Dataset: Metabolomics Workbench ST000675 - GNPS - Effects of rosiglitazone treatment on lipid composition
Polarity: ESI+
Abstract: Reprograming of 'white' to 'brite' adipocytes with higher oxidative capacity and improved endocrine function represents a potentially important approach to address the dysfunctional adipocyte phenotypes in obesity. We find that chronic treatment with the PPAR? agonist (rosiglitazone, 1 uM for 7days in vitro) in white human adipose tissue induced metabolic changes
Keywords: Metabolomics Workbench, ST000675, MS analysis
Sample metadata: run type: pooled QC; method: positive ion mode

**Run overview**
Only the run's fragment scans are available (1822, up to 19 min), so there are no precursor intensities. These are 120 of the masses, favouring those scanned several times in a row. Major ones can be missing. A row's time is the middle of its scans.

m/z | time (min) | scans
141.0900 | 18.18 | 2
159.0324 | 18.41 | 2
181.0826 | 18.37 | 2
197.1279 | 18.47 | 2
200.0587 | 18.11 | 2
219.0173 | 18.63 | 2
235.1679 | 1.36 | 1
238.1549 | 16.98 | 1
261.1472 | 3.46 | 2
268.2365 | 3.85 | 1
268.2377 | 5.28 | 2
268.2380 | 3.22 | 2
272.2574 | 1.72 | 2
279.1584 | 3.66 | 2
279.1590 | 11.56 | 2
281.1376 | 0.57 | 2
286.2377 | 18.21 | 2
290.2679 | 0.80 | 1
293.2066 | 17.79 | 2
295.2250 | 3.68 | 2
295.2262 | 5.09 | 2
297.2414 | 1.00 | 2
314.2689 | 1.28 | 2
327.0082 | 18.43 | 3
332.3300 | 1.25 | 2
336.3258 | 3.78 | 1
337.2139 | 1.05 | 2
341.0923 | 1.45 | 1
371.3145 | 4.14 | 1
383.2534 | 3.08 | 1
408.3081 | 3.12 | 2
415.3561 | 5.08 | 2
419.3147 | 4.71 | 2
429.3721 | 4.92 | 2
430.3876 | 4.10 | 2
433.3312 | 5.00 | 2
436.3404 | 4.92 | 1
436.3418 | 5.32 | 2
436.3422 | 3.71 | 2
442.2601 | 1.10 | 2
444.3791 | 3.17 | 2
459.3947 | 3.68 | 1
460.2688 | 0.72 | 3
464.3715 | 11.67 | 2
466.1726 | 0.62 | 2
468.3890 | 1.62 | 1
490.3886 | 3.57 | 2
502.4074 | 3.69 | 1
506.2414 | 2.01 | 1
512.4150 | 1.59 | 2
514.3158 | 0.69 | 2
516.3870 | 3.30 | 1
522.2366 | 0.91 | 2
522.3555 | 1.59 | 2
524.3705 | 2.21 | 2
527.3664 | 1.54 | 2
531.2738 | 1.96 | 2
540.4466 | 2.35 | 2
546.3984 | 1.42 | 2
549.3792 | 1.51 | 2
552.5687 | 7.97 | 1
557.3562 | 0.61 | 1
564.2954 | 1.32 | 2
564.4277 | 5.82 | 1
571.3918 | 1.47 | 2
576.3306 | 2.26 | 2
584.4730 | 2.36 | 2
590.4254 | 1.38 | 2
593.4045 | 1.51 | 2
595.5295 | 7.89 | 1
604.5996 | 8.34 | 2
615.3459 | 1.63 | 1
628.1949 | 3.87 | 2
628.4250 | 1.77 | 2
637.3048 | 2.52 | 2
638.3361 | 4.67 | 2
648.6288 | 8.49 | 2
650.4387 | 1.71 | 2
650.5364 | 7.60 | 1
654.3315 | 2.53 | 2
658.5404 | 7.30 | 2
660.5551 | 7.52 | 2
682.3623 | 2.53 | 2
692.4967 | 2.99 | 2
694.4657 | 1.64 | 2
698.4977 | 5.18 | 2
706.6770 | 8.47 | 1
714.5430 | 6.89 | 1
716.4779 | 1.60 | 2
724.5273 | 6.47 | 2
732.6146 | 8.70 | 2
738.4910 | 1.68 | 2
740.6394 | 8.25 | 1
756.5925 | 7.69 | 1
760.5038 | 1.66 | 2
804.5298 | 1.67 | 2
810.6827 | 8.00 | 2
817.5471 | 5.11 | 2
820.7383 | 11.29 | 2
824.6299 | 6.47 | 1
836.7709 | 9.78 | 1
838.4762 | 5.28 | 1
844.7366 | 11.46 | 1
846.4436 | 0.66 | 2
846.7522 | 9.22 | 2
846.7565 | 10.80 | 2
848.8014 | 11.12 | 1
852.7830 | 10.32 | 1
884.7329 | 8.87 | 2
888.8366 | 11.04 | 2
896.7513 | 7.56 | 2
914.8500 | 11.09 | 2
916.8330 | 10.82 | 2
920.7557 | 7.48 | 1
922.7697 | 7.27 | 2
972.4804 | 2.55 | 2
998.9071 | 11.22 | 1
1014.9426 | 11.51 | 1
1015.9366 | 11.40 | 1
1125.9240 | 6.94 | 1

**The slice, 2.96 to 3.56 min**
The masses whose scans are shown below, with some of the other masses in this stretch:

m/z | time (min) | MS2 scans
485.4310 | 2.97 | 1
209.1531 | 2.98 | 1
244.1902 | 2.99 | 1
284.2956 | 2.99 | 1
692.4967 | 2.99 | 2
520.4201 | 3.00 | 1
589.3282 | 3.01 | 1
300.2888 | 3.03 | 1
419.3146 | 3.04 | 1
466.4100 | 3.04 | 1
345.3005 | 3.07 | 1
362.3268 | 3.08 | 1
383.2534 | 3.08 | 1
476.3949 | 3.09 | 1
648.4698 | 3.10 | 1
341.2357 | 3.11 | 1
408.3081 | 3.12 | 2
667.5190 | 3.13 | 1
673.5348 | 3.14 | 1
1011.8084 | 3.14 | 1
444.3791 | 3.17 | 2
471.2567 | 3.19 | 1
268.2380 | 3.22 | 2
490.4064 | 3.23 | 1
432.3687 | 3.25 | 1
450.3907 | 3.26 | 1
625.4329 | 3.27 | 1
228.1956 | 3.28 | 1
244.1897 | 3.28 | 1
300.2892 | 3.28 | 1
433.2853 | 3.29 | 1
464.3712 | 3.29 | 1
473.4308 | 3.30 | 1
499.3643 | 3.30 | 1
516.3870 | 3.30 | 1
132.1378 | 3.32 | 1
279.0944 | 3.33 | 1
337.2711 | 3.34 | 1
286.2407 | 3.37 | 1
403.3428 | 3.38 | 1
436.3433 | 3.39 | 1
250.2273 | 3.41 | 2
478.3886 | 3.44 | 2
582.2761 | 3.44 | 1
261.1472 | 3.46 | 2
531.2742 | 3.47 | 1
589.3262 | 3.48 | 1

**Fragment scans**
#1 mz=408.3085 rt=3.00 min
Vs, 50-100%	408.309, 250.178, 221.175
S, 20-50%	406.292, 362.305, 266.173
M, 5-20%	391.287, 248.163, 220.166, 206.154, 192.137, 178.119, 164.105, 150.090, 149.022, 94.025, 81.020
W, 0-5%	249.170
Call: Best ion formula, uncertain: C24H42NO4+. This scan alone may not settle the call.

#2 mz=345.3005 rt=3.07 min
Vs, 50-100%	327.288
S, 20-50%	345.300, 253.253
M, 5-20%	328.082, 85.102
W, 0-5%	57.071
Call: A weak lead: MG 17:0, C20H40O4, [M+H]+. Confidence 0.62.
Fragment ions:
  m/z 345.300 precursor
  m/z 327.288 C20H39O3+ (H2O lost)
  m/z 253.253 C17H33O+ (C3H8O3 lost)
  m/z 85.102 C6H13+

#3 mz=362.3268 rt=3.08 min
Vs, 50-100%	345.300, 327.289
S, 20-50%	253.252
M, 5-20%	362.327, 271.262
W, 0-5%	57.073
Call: Elutes with scan 2, and the two masses fit one molecule, C20H40O4, as [M+H]+ there and [M+NH4]+ here. Likely the lipid MG 17:0 (C20H40O4, [M+NH4]+). Confidence 0.83.
Fragment ions:
  m/z 362.327 precursor
  m/z 345.300 C20H41O4+ (NH3 lost)
  m/z 327.289 C20H39O3+ (H2O + NH3 lost)
  m/z 271.262 C17H35O2+ (C3H9NO2 lost)
  m/z 253.252 C17H33O+

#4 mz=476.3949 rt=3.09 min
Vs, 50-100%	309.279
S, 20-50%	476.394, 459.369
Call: The ion is C26H54NO6+. Much of the strong signal is not assigned to this ion.

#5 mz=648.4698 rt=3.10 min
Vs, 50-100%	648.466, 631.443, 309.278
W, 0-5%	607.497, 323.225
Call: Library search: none. Ranked ion formulas (unconfirmed): C34H66NO10+, score 0.51; C38H63N3NaO4+, score 0.25; C40H62N3O4+, score 0.22. If right, neutral C34H62O10, [M+NH4]+. If C34H66NO10+: peaks explained: 631.443 C34H63O10+, 309.278 C20H37O2+. Mass differences fit NH3 to 631.443.

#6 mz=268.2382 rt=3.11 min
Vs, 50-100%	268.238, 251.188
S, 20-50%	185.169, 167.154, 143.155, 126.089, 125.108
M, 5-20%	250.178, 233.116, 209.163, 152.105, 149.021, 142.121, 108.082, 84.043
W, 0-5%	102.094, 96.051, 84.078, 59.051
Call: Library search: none. Formula: undetermined. Fragments with one fitting formula: 143.155 C8H19N2+, 125.108 C7H13N2+.

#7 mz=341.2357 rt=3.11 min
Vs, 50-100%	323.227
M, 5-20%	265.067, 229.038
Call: Likely calcium adduct ion: CaC18H37O3+. Confidence 0.53.

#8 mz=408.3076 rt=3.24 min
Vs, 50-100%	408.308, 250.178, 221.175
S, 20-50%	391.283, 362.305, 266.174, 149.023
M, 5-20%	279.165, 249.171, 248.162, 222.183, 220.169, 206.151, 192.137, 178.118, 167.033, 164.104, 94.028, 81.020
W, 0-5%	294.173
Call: Best ion formula, uncertain: C24H42NO4+. This scan alone may not settle the call. Confidence 0.89.
Fragment ions:
  m/z 408.308 precursor
  m/z 391.283 C24H39O4+ (NH3 lost)
  m/z 362.305 C23H40NO2+ (CH2O2 lost)
  m/z 266.174 C15H24NO3+ (C9H18O lost)
  m/z 250.178 C15H24NO2+ (C9H18O2 lost)
  m/z 221.175 C11H25O4+ (C13H17N lost)
  m/z 220.169 C14H22NO+ (C10H20O3 lost)
  m/z 149.023 C8H5O3+

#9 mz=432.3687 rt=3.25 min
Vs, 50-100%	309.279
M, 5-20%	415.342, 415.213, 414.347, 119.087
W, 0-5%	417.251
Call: Best ion formula, uncertain: C24H50NO5+. Much of the strong signal is not assigned to this ion.

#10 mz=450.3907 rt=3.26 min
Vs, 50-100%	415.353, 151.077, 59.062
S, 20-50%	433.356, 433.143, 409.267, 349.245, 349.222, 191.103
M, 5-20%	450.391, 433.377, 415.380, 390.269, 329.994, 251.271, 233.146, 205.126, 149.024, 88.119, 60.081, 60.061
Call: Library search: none. Formula: undetermined. Mass differences fit H2O + NH3 to 415.353. Fragments with one fitting formula: 60.081 C3H10N+.

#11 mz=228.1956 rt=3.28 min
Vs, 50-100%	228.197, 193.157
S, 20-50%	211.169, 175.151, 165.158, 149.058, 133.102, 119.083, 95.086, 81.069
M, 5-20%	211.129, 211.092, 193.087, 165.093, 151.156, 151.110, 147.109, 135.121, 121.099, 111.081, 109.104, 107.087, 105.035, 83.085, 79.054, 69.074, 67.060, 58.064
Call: The ion is C13H26NO2+. This scan alone may not settle the call.

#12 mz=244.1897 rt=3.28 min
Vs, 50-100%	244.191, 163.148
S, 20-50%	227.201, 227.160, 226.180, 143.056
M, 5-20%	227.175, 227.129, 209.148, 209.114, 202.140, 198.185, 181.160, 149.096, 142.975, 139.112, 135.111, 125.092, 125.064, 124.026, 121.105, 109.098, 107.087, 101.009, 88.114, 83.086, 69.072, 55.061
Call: Best ion formula, uncertain: C13H26NO3+.

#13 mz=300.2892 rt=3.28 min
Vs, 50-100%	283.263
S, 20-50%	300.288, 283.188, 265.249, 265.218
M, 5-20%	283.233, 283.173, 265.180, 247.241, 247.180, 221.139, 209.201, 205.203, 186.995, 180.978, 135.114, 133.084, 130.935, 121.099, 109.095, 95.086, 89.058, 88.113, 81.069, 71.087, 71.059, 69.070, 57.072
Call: The ion is C18H38NO2+.

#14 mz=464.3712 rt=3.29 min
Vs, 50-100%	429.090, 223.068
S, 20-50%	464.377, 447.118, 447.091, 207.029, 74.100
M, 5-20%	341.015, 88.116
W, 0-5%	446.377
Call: Reads as siloxane background ion. Confidence 0.95.

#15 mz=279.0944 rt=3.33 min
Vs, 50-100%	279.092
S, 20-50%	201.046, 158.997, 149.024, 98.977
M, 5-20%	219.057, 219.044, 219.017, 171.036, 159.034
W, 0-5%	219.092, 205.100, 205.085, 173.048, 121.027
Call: The ion is C18H16OP+.

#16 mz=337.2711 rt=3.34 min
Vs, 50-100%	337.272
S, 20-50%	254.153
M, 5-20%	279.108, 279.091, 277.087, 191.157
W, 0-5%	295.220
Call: Best ion formula, uncertain: C21H37O3+. Possibly formed in the source.

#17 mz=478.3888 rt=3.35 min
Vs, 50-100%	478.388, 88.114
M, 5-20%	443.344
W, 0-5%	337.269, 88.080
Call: The ion is C29H52NO4+. This scan alone may not settle the call. Confidence 0.93.
Fragment ions:
  m/z 478.388 precursor
  m/z 88.114 C5H14N+

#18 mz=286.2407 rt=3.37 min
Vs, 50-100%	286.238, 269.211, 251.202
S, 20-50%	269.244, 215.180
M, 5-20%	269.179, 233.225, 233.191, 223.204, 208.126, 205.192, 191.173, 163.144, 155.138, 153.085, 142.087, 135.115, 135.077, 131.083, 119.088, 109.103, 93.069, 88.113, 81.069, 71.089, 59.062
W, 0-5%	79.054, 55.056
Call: Best ion formula, uncertain: C16H32NO3+. Confidence 0.79.
Fragment ions:
  m/z 286.238 precursor
  m/z 269.211 C16H29O3+ (NH3 lost)
  m/z 251.202 C16H27O2+ (H2O + NH3 lost)
  m/z 233.191 C16H25O+ (2 H2O + NH3 lost)
  m/z 223.204 C15H27O+ (CH5NO2 lost)
  m/z 215.180 C16H23+
  m/z 142.087 C7H12NO2+ (C9H20O lost)
  m/z 93.069 C7H9+
  m/z 88.113 C5H14N+ (C11H18O3 lost)
  m/z 81.069 C6H9+
  m/z 79.054 C6H7+
  m/z 55.056 C4H7+

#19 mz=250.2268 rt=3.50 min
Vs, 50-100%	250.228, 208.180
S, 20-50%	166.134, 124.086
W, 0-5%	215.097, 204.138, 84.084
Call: Likely formula C15H27N3 ([M+H]+, ion C15H28N3+). Confidence 0.87.
Fragment ions:
  m/z 250.228 precursor
  m/z 208.180 C12H22N3+ (C3H6 lost)
  m/z 166.134 C9H16N3+ (C6H12 lost)
  m/z 124.086 C6H10N3+ (C9H18 lost)

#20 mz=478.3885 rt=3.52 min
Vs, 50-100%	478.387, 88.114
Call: Best ion formula, uncertain: C29H52NO4+. This scan alone may not settle the call.

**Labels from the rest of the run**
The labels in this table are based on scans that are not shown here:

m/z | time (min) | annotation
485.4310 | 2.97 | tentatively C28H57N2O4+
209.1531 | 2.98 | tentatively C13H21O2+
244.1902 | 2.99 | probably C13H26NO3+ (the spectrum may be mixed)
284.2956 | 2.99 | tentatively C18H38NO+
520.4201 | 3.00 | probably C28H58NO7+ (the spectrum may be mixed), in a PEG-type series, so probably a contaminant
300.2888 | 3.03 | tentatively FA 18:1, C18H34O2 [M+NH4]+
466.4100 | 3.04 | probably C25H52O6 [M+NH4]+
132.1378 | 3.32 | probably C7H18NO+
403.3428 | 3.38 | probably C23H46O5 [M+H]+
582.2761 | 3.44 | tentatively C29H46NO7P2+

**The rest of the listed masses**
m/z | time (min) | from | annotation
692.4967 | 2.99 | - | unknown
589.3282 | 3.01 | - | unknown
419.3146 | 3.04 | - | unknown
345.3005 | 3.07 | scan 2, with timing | probably [M+H]+ of the molecule that gives 362.3268 (likely MG 17:0)
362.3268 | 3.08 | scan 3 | likely MG 17:0, C20H40O4 [M+NH4]+
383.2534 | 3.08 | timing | probably [M+K]+ of the molecule that gives 362.3268 (likely MG 17:0)
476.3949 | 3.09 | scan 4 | probably C26H54NO6+ (the spectrum may be mixed), in a PEG-type series, so probably a contaminant
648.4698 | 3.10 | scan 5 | unknown
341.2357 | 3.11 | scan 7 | probably a calcium adduct ion
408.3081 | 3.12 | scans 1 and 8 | tentatively C24H42NO4+
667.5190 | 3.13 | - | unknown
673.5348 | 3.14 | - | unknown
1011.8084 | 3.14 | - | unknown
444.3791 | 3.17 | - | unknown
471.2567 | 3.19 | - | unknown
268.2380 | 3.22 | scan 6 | unknown
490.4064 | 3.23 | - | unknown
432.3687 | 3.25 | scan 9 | tentatively C24H50NO5+ (the spectrum may be mixed), in a PEG-type series, so probably a contaminant
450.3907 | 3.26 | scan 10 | unknown
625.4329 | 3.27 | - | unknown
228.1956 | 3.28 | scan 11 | probably C13H26NO2+
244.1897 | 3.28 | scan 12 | tentatively C13H26NO3+
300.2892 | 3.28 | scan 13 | probably C18H38NO2+
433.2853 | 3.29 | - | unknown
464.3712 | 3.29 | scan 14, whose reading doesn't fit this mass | unknown
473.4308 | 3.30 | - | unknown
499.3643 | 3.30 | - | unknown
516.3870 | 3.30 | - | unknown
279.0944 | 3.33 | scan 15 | probably C18H16OP+
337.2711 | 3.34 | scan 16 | tentatively C21H37O3+
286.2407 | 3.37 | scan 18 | tentatively C16H32NO3+
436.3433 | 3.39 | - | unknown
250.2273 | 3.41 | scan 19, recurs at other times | probably C15H27N3 [M+H]+ (perhaps background, or a peak's tail)
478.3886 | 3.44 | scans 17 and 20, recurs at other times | probably C29H52NO4+ (perhaps background, or a peak's tail)
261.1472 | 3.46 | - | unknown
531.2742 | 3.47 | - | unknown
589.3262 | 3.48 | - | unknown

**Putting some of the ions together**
- At 3.08 min, 3 masses probably come from one molecule, likely MG 17:0 (C20H40O4): 362.3268 [M+NH4]+, 345.3005 [M+H]+ and 383.2534 [M+K]+.